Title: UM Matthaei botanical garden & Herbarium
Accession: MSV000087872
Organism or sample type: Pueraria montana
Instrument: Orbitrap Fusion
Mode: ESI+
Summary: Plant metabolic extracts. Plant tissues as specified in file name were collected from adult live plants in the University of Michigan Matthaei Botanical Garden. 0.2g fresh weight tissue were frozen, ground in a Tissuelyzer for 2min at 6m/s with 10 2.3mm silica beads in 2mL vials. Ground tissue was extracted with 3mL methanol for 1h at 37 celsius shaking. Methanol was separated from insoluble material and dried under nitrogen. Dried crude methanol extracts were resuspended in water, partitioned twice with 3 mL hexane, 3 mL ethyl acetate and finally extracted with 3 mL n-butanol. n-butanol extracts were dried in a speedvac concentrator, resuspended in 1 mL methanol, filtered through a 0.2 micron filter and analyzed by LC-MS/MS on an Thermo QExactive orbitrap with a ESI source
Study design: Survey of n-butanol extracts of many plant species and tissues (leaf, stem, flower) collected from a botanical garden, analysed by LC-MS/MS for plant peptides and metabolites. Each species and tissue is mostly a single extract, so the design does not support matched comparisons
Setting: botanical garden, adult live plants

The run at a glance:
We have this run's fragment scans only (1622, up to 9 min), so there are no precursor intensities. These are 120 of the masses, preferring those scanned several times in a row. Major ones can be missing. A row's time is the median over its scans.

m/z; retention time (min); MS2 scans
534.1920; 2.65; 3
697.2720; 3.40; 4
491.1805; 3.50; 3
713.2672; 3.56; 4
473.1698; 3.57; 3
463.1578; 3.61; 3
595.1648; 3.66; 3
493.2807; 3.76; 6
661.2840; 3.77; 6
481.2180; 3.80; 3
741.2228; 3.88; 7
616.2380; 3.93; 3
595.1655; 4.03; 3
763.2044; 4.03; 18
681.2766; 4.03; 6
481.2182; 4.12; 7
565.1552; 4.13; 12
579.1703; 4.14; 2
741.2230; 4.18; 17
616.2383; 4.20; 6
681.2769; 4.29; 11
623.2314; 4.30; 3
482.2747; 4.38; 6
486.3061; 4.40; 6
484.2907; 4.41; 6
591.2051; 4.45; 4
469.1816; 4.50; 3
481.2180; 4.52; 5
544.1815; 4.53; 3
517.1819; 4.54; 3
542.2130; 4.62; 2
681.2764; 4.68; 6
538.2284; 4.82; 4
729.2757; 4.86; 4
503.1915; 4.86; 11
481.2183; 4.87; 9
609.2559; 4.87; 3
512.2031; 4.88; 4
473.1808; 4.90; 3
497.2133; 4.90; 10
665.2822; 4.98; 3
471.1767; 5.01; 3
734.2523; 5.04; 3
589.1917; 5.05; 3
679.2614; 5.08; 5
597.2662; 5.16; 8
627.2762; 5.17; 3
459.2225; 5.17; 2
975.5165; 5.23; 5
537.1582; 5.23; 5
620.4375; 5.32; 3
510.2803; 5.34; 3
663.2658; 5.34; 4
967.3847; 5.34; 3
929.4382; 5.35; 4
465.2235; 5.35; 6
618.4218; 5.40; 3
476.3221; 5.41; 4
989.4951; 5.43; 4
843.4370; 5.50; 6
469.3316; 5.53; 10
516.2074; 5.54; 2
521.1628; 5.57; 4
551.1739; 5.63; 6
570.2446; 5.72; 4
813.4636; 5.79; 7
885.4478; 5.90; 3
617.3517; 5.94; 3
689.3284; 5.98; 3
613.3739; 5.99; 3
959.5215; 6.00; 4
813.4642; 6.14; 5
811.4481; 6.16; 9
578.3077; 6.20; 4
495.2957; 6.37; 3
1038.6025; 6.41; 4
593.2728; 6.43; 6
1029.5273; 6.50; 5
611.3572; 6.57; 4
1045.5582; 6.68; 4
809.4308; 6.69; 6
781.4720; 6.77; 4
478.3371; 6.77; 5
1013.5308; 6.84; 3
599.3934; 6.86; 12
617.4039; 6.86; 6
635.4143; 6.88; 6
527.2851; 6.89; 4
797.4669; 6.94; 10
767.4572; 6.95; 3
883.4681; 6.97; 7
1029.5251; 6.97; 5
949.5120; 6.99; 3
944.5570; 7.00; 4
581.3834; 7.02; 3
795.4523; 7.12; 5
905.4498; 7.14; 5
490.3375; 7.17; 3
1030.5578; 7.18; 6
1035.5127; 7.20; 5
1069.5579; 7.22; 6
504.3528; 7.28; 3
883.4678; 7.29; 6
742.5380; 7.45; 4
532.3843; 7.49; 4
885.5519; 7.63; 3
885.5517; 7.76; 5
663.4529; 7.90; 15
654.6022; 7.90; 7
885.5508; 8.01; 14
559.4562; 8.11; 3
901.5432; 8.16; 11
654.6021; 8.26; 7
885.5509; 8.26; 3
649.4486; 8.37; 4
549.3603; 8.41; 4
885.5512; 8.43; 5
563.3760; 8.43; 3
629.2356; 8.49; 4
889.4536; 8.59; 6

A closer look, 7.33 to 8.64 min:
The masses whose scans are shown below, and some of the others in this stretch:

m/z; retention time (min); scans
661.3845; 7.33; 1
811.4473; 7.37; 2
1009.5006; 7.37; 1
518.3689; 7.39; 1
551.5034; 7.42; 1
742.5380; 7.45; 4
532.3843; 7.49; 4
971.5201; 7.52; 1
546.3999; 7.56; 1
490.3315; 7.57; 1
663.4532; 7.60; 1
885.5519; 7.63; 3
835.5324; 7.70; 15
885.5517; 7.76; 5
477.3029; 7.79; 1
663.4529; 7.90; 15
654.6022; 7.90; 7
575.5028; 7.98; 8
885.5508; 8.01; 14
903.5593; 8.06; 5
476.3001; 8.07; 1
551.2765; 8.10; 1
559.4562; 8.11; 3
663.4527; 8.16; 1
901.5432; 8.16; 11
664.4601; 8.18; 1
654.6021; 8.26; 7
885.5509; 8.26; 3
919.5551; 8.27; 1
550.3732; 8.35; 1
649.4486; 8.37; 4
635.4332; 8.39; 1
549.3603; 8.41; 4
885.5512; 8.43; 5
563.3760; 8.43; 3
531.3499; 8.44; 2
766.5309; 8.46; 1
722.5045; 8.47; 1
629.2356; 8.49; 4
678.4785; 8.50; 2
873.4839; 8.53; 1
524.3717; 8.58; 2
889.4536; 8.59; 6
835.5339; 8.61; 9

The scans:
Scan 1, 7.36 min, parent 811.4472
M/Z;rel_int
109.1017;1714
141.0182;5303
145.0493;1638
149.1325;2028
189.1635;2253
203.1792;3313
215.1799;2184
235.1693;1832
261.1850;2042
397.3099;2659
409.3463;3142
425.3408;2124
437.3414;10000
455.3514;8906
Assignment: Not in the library, but it fragments like (3beta,5xi,9xi)-3-{[2-O-(beta-D-Glucopyranosyl)-beta-D-glucopyranosyl]oxy}-23-hydroxyolean-12-en-28-oic acid (CC1(C)CCC2(C(=O)O)CCC3(C)C(=CCC4C5(C)CCC(OC6OC(CO)C(O)C(O)C6OC6OC(CO)C(O)C(O)C6O)C(C)(CO)C5CCC43C)C2C1) offset by +13.9793 = +O -H2. (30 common, 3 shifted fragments) That gives C42H66O15 ([M+H]+). Suggests CH2 oxidized to a carbonyl. The scaffold is a hypothesis.
Fragment ions: 109.1017 C8H13+; 141.0182 C6H5O4+; 145.0493 C6H9O4+; 149.1325 C11H17+; 189.1635 C14H21+; 203.1792 C15H23+; 215.1799 C16H23+; 235.1693 C15H23O2+; 261.1850 C17H25O2+; 397.3099 C27H41O2+; 409.3463 C29H45O+; 425.3408 C29H45O2+; 437.3414 C30H45O2+; 455.3514 C30H47O3+

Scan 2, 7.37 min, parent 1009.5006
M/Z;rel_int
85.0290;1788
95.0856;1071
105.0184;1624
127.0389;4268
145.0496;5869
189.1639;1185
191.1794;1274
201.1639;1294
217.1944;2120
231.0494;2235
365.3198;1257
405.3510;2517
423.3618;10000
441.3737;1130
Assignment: Composition C51H77O20+; not identified further. Another ion of the same compound would help confirm this.
Fragment ions: 85.0290 C4H5O2+; 95.0856 C7H11+; 105.0184 C3H5O4+; 127.0389 C6H7O3+; 145.0496 C6H9O4+; 189.1639 C14H21+; 191.1794 C14H23+; 201.1639 C15H21+; 217.1944 C16H25+; 231.0494 C9H11O7+; 365.3198 C27H41+; 405.3510 C30H45+; 423.3618 C30H47O+; 441.3737 C30H49O2+

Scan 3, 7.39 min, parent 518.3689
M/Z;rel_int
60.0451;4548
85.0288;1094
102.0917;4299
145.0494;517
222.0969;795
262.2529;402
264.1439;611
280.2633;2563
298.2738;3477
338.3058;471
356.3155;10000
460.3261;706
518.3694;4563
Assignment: Ion formula probably C27H52NO8+.
Fragment ions: 60.0451 C2H6NO+; 85.0288 C4H5O2+; 102.0917 C5H12NO+; 145.0494 C6H9O4+; 222.0969 C8H16NO6+; 262.2529 C18H32N+; 264.1439 C11H22NO6+; 280.2633 C18H34NO+; 298.2738 C18H36NO2+; 338.3058 C21H40NO2+; 356.3155 C21H42NO3+; 460.3261 C24H46NO7+ loss of C3H6O; 518.3694 precursor

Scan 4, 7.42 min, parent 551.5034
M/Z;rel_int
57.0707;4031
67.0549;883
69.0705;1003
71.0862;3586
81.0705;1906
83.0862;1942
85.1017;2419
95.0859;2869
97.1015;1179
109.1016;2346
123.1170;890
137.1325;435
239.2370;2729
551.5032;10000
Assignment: Composition C35H67O4+; not identified further. Likely class: Glycerolipids.
Fragment ions: 57.0707 C4H9+; 67.0549 C5H7+; 69.0705 C5H9+; 71.0862 C5H11+; 81.0705 C6H9+; 83.0862 C6H11+; 85.1017 C6H13+; 95.0859 C7H11+; 97.1015 C7H13+; 109.1016 C8H13+; 123.1170 C9H15+; 137.1325 C10H17+; 239.2370 C16H31O+; 551.5032 precursor

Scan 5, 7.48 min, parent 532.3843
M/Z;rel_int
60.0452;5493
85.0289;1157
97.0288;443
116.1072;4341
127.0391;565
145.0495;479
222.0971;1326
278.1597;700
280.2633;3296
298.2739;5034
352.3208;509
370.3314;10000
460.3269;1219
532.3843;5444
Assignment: Ion formula probably C28H54NO8+.
Fragment ions: 60.0452 C2H6NO+; 85.0289 C4H5O2+; 97.0288 C5H5O2+; 116.1072 C6H14NO+; 127.0391 C6H7O3+; 145.0495 C6H9O4+; 222.0971 C8H16NO6+; 278.1597 C12H24NO6+; 280.2633 C18H34NO+; 298.2739 C18H36NO2+; 352.3208 C22H42NO2+; 370.3314 C22H44NO3+; 460.3269 C24H46NO7+ loss of C4H8O; 532.3843 precursor

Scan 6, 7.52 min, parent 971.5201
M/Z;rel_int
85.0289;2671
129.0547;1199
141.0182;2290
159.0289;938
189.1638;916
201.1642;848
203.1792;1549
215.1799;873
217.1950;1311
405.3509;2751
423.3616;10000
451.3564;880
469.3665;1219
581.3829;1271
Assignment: C49H79O19+; most likely C49H78O19 as [M+H]+. No structure assigned.
Fragment ions: 85.0289 C4H5O2+; 129.0547 C6H9O3+; 141.0182 C6H5O4+; 159.0289 C6H7O5+; 189.1638 C14H21+; 201.1642 C15H21+; 203.1792 C15H23+; 215.1799 C16H23+; 217.1950 C16H25+; 405.3509 C30H45+; 423.3616 C30H47O+; 451.3564 C31H47O2+; 469.3665 C31H49O3+; 581.3829 C36H53O6+

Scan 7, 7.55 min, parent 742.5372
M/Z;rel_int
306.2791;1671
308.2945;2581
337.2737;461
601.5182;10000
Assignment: PE 36:3, C41H76NO8P, [M+H]+; phosphatidylethanolamine by its class-specific fragments.
Fragment ions: 306.2791 C20H36NO+; 308.2945 C20H38NO+; 337.2737 C21H37O3+; 601.5182 C39H69O4+

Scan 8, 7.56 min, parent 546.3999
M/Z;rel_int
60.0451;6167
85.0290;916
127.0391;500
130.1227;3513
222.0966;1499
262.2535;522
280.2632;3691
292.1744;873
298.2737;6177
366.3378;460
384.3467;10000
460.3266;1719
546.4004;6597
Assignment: C29H56NO8+; most likely C29H55NO8 as [M+H]+. No structure assigned.
Fragment ions: 60.0451 C2H6NO+; 85.0290 C4H5O2+; 127.0391 C6H7O3+; 130.1227 C7H16NO+; 222.0966 C8H16NO6+; 262.2535 C18H32N+; 280.2632 C18H34NO+; 292.1744 C13H26NO6+; 298.2737 C18H36NO2+; 366.3378 C23H44NO2+; 384.3467 C23H46NO3+; 460.3266 C24H46NO7+ loss of C5H10O; 546.4004 precursor

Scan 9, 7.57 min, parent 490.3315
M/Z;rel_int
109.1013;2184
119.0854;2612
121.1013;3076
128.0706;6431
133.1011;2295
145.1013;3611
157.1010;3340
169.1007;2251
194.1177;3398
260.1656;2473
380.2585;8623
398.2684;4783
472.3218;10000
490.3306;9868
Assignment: Level 4: C32H44NO3+.
Fragment ions: 109.1013 C8H13+; 119.0854 C9H11+; 121.1013 C9H13+; 128.0706 C6H10NO2+; 133.1011 C10H13+; 145.1013 C11H13+; 157.1010 C12H13+; 169.1007 C13H13+; 194.1177 C11H16NO2+; 260.1656 C16H22NO2+; 380.2585 C25H34NO2+; 398.2684 C25H36NO3+ loss of C7H8; 472.3218 C32H42NO2+ loss of H2O; 490.3306 precursor

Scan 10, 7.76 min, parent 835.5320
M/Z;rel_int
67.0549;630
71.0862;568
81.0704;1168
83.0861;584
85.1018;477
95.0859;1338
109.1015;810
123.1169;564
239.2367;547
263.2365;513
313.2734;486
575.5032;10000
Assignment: C43H80O13P+; most likely C43H79O13P as [M+H]+. No structure assigned. Likely class: Glycerophospholipids.
Fragment ions: 67.0549 C5H7+; 71.0862 C5H11+; 81.0704 C6H9+; 83.0861 C6H11+; 85.1018 C6H13+; 95.0859 C7H11+; 109.1015 C8H13+; 123.1169 C9H15+; 239.2367 C16H31O+; 263.2365 C18H31O+; 313.2734 C19H37O3+; 575.5032 C37H67O4+

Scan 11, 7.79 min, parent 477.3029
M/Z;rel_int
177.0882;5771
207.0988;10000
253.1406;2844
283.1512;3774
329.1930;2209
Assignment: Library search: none. No formula scored well.

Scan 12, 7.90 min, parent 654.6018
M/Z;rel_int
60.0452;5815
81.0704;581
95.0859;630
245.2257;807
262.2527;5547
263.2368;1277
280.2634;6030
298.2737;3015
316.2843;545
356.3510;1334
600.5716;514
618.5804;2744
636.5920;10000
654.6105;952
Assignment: C40H80NO5+; most likely C40H79NO5 as [M+H]+. No structure assigned. Likely class: Sphingolipids.
Fragment ions: 60.0452 C2H6NO+; 81.0704 C6H9+; 95.0859 C7H11+; 245.2257 C18H29+; 262.2527 C18H32N+; 263.2368 C18H31O+; 280.2634 C18H34NO+; 298.2737 C18H36NO2+; 316.2843 C18H38NO3+; 356.3510 C22H46NO2+; 600.5716 C40H74NO2+ loss of 3 H2O; 618.5804 C40H76NO3+ loss of 2 H2O; 636.5920 C40H78NO4+ loss of H2O; 654.6105 precursor

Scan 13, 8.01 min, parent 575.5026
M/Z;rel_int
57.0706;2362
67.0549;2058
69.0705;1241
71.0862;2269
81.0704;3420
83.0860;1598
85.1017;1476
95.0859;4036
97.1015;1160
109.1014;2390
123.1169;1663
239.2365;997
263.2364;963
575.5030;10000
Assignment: C37H67O4+; most likely C37H68O5 as [M+H-H2O]+. No structure assigned. Likely class: Glycerolipids.
Fragment ions: 57.0706 C4H9+; 67.0549 C5H7+; 69.0705 C5H9+; 71.0862 C5H11+; 81.0704 C6H9+; 83.0860 C6H11+; 85.1017 C6H13+; 95.0859 C7H11+; 97.1015 C7H13+; 109.1014 C8H13+; 123.1169 C9H15+; 239.2365 C16H31O+; 263.2364 C18H31O+; 575.5030 precursor

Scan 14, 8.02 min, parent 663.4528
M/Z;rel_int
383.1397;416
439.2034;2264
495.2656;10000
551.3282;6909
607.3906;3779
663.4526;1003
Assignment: Putatively Tris(2,4-di-tert-butylphenyl)phosphate (C42H63O4P, [M+H]+): CC(C)(C)c1ccc(OP(=O)(Oc2ccc(C(C)(C)C)cc2C(C)(C)C)Oc2ccc(C(C)(C)C)cc2C(C)(C)C)c(C(C)(C)C)c1. Belongs to Organic phosphoric acids and derivatives.
Fragment ions: 383.1397 C22H24O4P+; 439.2034 C26H32O4P+; 495.2656 C30H40O4P+; 551.3282 C34H48O4P+; 607.3906 C38H56O4P+ loss of C4H8; 663.4526 precursor

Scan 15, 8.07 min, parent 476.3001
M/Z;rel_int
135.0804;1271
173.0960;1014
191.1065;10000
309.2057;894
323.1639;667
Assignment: [M+NH4]+ of C27H38O6, probably CCCCOCCOCC(O)COc1ccc(C(C)(C)c2ccc(OCC3CO3)cc2)cc1. Likely class: Benzene and substituted derivatives.
Candidates for C27H38O6 [M+NH4]+, with the chance of each: CCCCOCCOCC(O)COc1ccc(C(C)(C)c2ccc(OCC3CO3)cc2)cc1: 0.78; something else: 0.22
Fragment ions: 135.0804 C9H11O+; 173.0960 C12H13O+; 191.1065 C12H15O2+ (piece *C(C)(C)c1ccc(OCC2CO2)cc1); 309.2057 C18H29O4+ (piece *C(C)(C)c1ccc(OCC(O)COCCOCCCC)cc1)

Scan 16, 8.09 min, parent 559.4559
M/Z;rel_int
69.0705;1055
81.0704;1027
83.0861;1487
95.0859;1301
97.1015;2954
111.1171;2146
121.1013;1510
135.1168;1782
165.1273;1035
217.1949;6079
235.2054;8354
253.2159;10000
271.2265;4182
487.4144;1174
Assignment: C32H63O7+; most likely C32H62O7 as [M+H]+. No structure assigned.
Candidates for C32H62O7 [M+H]+, with the chance of each: O=C(O)CCCCCCCCC(O)CCCCCCOC(=O)CCCCCCCCC(O)CCCCCCO: 0.17; O=C(O)CCCCCCCCC(CCCCCCO)OC(=O)CCCCCCCCC(O)CCCCCCO: 0.06; something else: 0.77
Fragment ions: 69.0705 C5H9+; 81.0704 C6H9+; 83.0861 C6H11+; 95.0859 C7H11+; 97.1015 C7H13+; 111.1171 C8H15+; 121.1013 C9H13+; 135.1168 C10H15+; 165.1273 C11H17O+; 217.1949 C16H25+; 235.2054 C16H27O+; 253.2159 C16H29O2+; 271.2265 C16H31O3+; 487.4144 C32H55O3+

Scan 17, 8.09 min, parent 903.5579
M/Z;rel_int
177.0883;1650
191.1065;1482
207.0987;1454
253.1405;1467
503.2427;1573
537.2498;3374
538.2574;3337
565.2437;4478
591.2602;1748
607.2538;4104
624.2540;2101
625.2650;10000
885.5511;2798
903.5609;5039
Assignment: [M+H]+ of C55H74N4O7; a weak lead is C=Cc1c(C)c2cc3nc(c4c5nc(cc6[nH]c(cc1[nH]2)c(C)c6CC)C(C)=C5C(=O)OC4(O)C(=O)OC)C(CCC(=O)OCC=C(C)CCCC(C)CCCC(C)CCCC(C)C)C3C or something close to it.
Fragment ions: 191.1065 C12H15O2+; 253.1405 C9H21N2O6+; 537.2498 C32H33N4O4+; 565.2437 C33H33N4O5+; 591.2602 C35H35N4O5+; 607.2538 C35H35N4O6+; 625.2650 C35H37N4O7+; 885.5511 C55H73N4O6+ loss of H2O; 903.5609 precursor

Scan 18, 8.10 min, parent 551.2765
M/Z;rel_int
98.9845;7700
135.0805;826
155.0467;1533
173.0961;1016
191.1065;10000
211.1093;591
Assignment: C29H44O8P+; most likely C29H43O8P as [M+H]+. No structure assigned.
Candidates for C29H43O8P [M+H]+, with the chance of each: CCCCOP(=O)(OCCCC)OCC(O)COc1ccc(C(C)(C)c2ccc(OCC3CO3)cc2)cc1 (in silico): 0.20; something else: 0.80
Fragment ions: 98.9845 H4O4P+; 135.0805 C9H11O+; 155.0467 C4H12O4P+; 173.0961 C12H13O+; 191.1065 C12H15O2+; 211.1093 C8H20O4P+

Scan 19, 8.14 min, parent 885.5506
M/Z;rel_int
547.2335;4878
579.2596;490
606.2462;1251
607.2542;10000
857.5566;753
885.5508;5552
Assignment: [M+H]+ of C55H72N4O6; a weak lead is Pheophytin-b, C=Cc1c(C)c2cc3nc(c4c5[nH]c(cc6nc(cc1[nH]2)C(C=O)=C6CC)c(C)c5C(=O)C4C(=O)OC)C(CCC(=O)OCC=C(C)CCCC(C)CCCC(C)CCCC(C)C)C3C or something close to it. Likely class: Tetrapyrroles and derivatives.
Fragment ions: 547.2335 C33H31N4O4+; 579.2596 C34H35N4O5+; 606.2462 C35H34N4O6+•; 607.2542 C35H35N4O6+; 857.5566 C54H73N4O5+ loss of CO; 885.5508 precursor

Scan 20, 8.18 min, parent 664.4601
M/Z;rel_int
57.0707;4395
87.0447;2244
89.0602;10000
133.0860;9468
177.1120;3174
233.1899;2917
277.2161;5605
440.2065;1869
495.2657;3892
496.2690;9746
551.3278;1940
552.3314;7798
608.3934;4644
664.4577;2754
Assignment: Ion formula probably C34H66NO11+.
Fragment ions: 57.0707 C4H9+; 87.0447 C4H7O2+; 89.0602 C4H9O2+; 133.0860 C6H13O3+; 177.1120 C8H17O4+; 233.1899 C16H25O+; 277.2161 C18H29O2+; 664.4577 precursor

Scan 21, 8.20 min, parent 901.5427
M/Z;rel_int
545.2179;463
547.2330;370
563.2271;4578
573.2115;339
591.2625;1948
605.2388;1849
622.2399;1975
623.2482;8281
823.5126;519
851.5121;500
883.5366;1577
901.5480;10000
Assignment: Ion formula probably C55H73N4O7+.
Candidates for C55H72N4O7 [M+H]+, with the chance of each: C=CC1=C(C)C2=NC1=CC1=NC(=C(CC)C1=CO)C=c1[nH]c3c(c1C)C(=O)C(O)(C(=O)OC)C=3C1=NC(=C2)C(C)C1CCC(=O)OCC=C(C)CCCC(C)CCCC(C)CCCC(C)C: 0.50; something else: 0.50
Fragment ions: 545.2179 C33H29N4O4+; 547.2330 C33H31N4O4+; 563.2271 C33H31N4O5+; 573.2115 C34H29N4O5+; 591.2625 C35H35N4O5+; 605.2388 C35H33N4O6+; 622.2399 C35H34N4O7+•; 623.2482 C35H35N4O7+; 851.5121 C54H67N4O5+; 883.5366 C55H71N4O6+ loss of H2O; 901.5480 precursor

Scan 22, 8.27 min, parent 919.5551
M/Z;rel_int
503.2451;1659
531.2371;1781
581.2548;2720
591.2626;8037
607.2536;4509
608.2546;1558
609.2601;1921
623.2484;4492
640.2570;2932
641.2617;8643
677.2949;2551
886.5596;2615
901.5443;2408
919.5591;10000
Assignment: C55H75N4O8+; most likely C55H74N4O8 as [M+H]+. No structure assigned. A better scan would help confirm this.
Fragment ions: 581.2548 C36H37O7+; 591.2626 C35H35N4O5+; 607.2536 C35H35N4O6+; 609.2601 C36H37N2O7+; 623.2484 C35H35N4O7+; 641.2617 C35H37N4O8+; 677.2949 C39H41N4O7+; 901.5443 C55H73N4O7+ loss of H2O; 919.5591 precursor

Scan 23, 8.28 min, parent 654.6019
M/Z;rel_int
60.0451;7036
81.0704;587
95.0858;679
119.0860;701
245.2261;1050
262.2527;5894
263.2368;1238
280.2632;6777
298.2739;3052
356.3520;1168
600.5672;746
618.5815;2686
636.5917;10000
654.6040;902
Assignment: C40H80NO5+; most likely C40H79NO5 as [M+H]+. No structure assigned. Likely class: Sphingolipids.
Fragment ions: 60.0451 C2H6NO+; 81.0704 C6H9+; 95.0858 C7H11+; 119.0860 C9H11+; 245.2261 C18H29+; 262.2527 C18H32N+; 263.2368 C18H31O+; 280.2632 C18H34NO+; 298.2739 C18H36NO2+; 356.3520 C22H46NO2+; 618.5815 C40H76NO3+ loss of 2 H2O; 636.5917 C40H78NO4+ loss of H2O; 654.6040 precursor

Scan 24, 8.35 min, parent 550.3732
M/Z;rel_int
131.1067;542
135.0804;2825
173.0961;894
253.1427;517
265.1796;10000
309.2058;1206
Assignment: [M+NH4]+ of C31H48O7; best candidate, uncertain: CCCCOCCOCC(O)COc1ccc(C(C)(C)c2ccc(OCC(O)COCCCC)cc2)cc1. Likely class: Benzene and substituted derivatives.
Candidates for C31H48O7 [M+NH4]+, with the chance of each: CCCCOCCOCC(O)COc1ccc(C(C)(C)c2ccc(OCC(O)COCCCC)cc2)cc1: 0.65; CC(C)COCCOCC(O)COc1ccc(C(C)(C)c2ccc(OCC(O)COCC(C)C)cc2)cc1 (in silico): 0.03; something else: 0.32
Fragment ions: 131.1067 C7H15O2+; 135.0804 C9H11O+; 173.0961 C12H13O+; 253.1427 C14H21O4+; 265.1796 C16H25O3+; 309.2058 C18H29O4+

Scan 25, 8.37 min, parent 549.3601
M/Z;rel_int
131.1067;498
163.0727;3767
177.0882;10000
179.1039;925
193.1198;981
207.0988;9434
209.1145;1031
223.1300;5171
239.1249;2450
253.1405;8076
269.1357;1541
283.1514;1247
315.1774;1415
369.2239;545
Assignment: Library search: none. Candidate ion formulas, none certain: C26H54NaO10+, score 0.09.

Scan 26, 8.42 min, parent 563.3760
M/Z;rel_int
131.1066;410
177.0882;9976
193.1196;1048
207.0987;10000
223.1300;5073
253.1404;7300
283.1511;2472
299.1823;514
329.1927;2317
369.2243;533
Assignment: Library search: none. Candidate ion formulas, none certain: C27H56NaO10+, score 0.32.

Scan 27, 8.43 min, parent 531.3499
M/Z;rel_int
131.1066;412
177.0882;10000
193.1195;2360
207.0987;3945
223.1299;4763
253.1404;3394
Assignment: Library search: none. Candidate ion formulas, none certain: C26H52NaO9+, score 0.28.

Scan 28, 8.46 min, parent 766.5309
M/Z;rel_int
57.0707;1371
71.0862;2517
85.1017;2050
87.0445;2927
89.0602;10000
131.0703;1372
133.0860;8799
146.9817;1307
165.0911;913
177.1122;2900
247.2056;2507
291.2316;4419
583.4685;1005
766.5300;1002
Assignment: [M+NH4]+ of C39H72O13; a weak lead is CCCCCCCCCc1ccc(OCCOCCOCCOCCOCCOCCOCCOCCOCCOCCOCCOCCO)cc1 or something close to it.
Candidates for C39H72O13 [M+NH4]+, with the chance of each: CCCCCCCCCc1ccc(OCCOCCOCCOCCOCCOCCOCCOCCOCCOCCOCCOCCO)cc1: 0.33; CCCCCCC(C)(C)c1ccc(OCCOCCOCCOCCOCCOCCOCCOCCOCCOCCOCCOCCO)cc1: 0.04; something else: 0.63
Fragment ions: 57.0707 C4H9+; 71.0862 C5H11+; 85.1017 C6H13+; 87.0445 C4H7O2+; 89.0602 C4H9O2+; 131.0703 C6H11O3+; 133.0860 C6H13O3+; 165.0911 C10H13O2+; 177.1122 C8H17O4+; 247.2056 C17H27O+; 291.2316 C19H31O2+; 766.5300 precursor

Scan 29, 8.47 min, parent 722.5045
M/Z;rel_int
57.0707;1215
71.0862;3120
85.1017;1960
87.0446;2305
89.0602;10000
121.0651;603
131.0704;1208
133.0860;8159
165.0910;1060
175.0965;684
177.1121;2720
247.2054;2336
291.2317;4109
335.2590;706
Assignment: [M+NH4]+ of C37H68O12; a weak lead is CCCCCCCCCc1ccc(OCCOCCOCCOCCOCCOCCOCCOCCOCCOCCOCCO)cc1 or something close to it. Likely class: Phenol ethers.
Candidates for C37H68O12 [M+NH4]+, with the chance of each: CCCCCCCCCc1ccc(OCCOCCOCCOCCOCCOCCOCCOCCOCCOCCOCCO)cc1: 0.37; CCCCCCC(C)(C)c1ccc(OCCOCCOCCOCCOCCOCCOCCOCCOCCOCCOCCO)cc1: 0.11; CCC(C)CCC(CC)c1ccc(OCCOCCOCCOCCOCCOCCOCCOCCOCCOCCOCCO)cc1: 0.06; something else: 0.46
Fragment ions: 57.0707 C4H9+; 71.0862 C5H11+; 85.1017 C6H13+; 87.0446 C4H7O2+; 89.0602 C4H9O2+; 121.0651 C8H9O+; 131.0704 C6H11O3+; 133.0860 C6H13O3+; 165.0910 C10H13O2+; 175.0965 C8H15O4+; 177.1121 C8H17O4+; 247.2054 C17H27O+; 291.2317 C19H31O2+; 335.2590 C21H35O3+

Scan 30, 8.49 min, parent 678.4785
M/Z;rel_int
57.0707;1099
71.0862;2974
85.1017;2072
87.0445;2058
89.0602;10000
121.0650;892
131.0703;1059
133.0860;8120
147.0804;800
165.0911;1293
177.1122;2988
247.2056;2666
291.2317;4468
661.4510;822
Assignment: [M+NH4]+ of C35H64O11; a weak lead is CCCCCCCCCc1ccc(OCCOCCOCCOCCOCCOCCOCCOCCOCCOCCO)cc1 or something close to it. Likely class: Phenol ethers.
Candidates for C35H64O11 [M+NH4]+, with the chance of each: CCCCCCCCCc1ccc(OCCOCCOCCOCCOCCOCCOCCOCCOCCOCCO)cc1: 0.18; CCCCCCC(C)(C)c1ccc(OCCOCCOCCOCCOCCOCCOCCOCCOCCOCCO)cc1: 0.14; CC(C)CC(C)CC(C)c1ccc(OCCOCCOCCOCCOCCOCCOCCOCCOCCOCCO)cc1: 0.06; something else: 0.62
Fragment ions: 57.0707 C4H9+; 71.0862 C5H11+; 85.1017 C6H13+; 87.0445 C4H7O2+; 89.0602 C4H9O2+; 121.0650 C8H9O+; 131.0703 C6H11O3+; 133.0860 C6H13O3+; 147.0804 C10H11O+; 165.0911 C10H13O2+; 177.1122 C8H17O4+; 247.2056 C17H27O+; 291.2317 C19H31O2+; 661.4510 C35H65O11+ loss of NH3

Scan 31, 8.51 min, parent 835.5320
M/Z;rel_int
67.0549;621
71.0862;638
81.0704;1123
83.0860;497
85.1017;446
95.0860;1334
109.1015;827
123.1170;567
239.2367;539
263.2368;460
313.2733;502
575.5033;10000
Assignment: C43H80O13P+; most likely C43H79O13P as [M+H]+. No structure assigned. Likely class: Glycerophospholipids.
Fragment ions: 67.0549 C5H7+; 71.0862 C5H11+; 81.0704 C6H9+; 83.0860 C6H11+; 85.1017 C6H13+; 95.0860 C7H11+; 109.1015 C8H13+; 123.1170 C9H15+; 239.2367 C16H31O+; 263.2368 C18H31O+; 313.2733 C19H37O3+; 575.5033 C37H67O4+

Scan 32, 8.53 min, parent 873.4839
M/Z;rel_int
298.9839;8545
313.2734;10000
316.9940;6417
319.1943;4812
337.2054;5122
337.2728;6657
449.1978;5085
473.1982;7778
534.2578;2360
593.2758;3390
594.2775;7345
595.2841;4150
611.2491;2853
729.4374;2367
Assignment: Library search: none. No formula scored well.

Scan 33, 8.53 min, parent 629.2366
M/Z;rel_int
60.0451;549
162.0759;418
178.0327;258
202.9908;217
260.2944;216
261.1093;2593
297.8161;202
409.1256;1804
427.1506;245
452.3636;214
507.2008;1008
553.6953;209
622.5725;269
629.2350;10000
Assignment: C34H38NaO10+; most likely C34H38O10 as [M+Na]+. No structure assigned. A better scan would help confirm this.
Fragment ions: 261.1093 C13H18NaO4+; 409.1256 C21H22NaO7+; 427.1506 C25H24NaO5+; 629.2350 precursor

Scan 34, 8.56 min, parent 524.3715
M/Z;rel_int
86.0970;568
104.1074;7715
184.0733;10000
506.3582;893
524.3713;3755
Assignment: LPC 18:0, C26H54NO7P, [M+H]+; lysophosphatidylcholine by its class-specific fragments. The spectrum gives chain length, not branching or attachment site.
Fragment ions: 86.0970 C5H12N+; 104.1074 C5H14NO+; 184.0733 C5H15NO4P+; 506.3582 C26H53NO6P+ loss of H2O; 524.3713 precursor

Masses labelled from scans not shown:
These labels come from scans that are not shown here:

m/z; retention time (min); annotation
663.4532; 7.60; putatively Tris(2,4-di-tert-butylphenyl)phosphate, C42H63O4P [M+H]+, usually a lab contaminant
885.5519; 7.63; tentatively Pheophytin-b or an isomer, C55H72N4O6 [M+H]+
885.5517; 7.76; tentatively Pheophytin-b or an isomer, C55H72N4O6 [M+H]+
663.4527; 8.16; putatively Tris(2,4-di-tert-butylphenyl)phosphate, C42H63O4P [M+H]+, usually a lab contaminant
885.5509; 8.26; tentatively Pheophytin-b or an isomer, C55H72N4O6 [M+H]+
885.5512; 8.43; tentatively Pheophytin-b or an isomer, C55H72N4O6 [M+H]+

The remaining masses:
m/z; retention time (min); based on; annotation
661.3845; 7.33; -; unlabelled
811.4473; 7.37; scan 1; probably C42H66O15 [M+H]+
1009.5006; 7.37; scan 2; probably C51H77O20+
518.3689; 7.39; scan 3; tentatively C27H52NO8+
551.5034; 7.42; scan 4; C35H67O4+
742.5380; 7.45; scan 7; PE 36:3, C41H76NO8P [M+H]+
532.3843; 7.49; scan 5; tentatively C28H54NO8+
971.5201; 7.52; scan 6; probably C49H78O19 [M+H]+
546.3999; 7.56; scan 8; probably C29H55NO8 [M+H]+
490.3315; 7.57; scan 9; C32H44NO3+
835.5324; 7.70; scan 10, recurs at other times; probably C43H79O13P [M+H]+ (perhaps background, or a peak's tail)
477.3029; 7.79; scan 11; unlabelled
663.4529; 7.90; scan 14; putatively Tris(2,4-di-tert-butylphenyl)phosphate, C42H63O4P [M+H]+, usually a lab contaminant
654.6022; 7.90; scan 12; probably C40H79NO5 [M+H]+
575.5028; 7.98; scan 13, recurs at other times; probably C37H68O5 [M+H-H2O]+ (perhaps background, or a peak's tail)
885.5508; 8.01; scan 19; tentatively Pheophytin-b or an isomer, C55H72N4O6 [M+H]+
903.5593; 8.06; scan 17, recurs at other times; tentatively C=Cc1c(C)c2cc3nc(c4c5nc(cc6[nH]c(cc1[nH]2)c(C)c6CC)C(C)=C5C(=O)OC4(O)C(=O)OC)C(CCC(=O)OCC=C(C)CCCC(C)CCCC(C)CCCC(C)C)C3C or an isomer, C55H74N4O7 [M+H]+ (perhaps background, or a peak's tail)
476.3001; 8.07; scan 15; likely CCCCOCCOCC(O)COc1ccc(C(C)(C)c2ccc(OCC3CO3)cc2)cc1, C27H38O6 [M+NH4]+, usually a lab contaminant
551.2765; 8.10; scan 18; probably C29H43O8P [M+H]+
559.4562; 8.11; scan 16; probably C32H62O7 [M+H]+
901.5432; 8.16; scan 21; tentatively C55H73N4O7+
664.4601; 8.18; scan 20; tentatively C34H66NO11+
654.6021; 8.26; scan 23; probably C40H79NO5 [M+H]+
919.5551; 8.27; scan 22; probably C55H74N4O8 [M+H]+
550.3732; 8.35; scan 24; tentatively CCCCOCCOCC(O)COc1ccc(C(C)(C)c2ccc(OCC(O)COCCCC)cc2)cc1, C31H48O7 [M+NH4]+, usually a lab contaminant
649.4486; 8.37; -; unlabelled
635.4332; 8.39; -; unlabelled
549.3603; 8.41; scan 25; unlabelled
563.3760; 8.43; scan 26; unlabelled
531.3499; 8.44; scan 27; unlabelled
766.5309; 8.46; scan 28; tentatively CCCCCCCCCc1ccc(OCCOCCOCCOCCOCCOCCOCCOCCOCCOCCOCCOCCO)cc1 or an isomer, C39H72O13 [M+NH4]+, usually a lab contaminant
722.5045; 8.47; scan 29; tentatively CCCCCCCCCc1ccc(OCCOCCOCCOCCOCCOCCOCCOCCOCCOCCOCCO)cc1 or an isomer, C37H68O12 [M+NH4]+, usually a lab contaminant
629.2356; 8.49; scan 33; probably C34H38O10 [M+Na]+
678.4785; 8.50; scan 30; tentatively CCCCCCCCCc1ccc(OCCOCCOCCOCCOCCOCCOCCOCCOCCOCCO)cc1 or an isomer, C35H64O11 [M+NH4]+, usually a lab contaminant
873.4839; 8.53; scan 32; unlabelled
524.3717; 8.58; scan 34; LPC 18:0, C26H54NO7P [M+H]+
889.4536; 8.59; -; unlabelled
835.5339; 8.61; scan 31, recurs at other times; probably C43H79O13P [M+H]+ (perhaps background, or a peak's tail)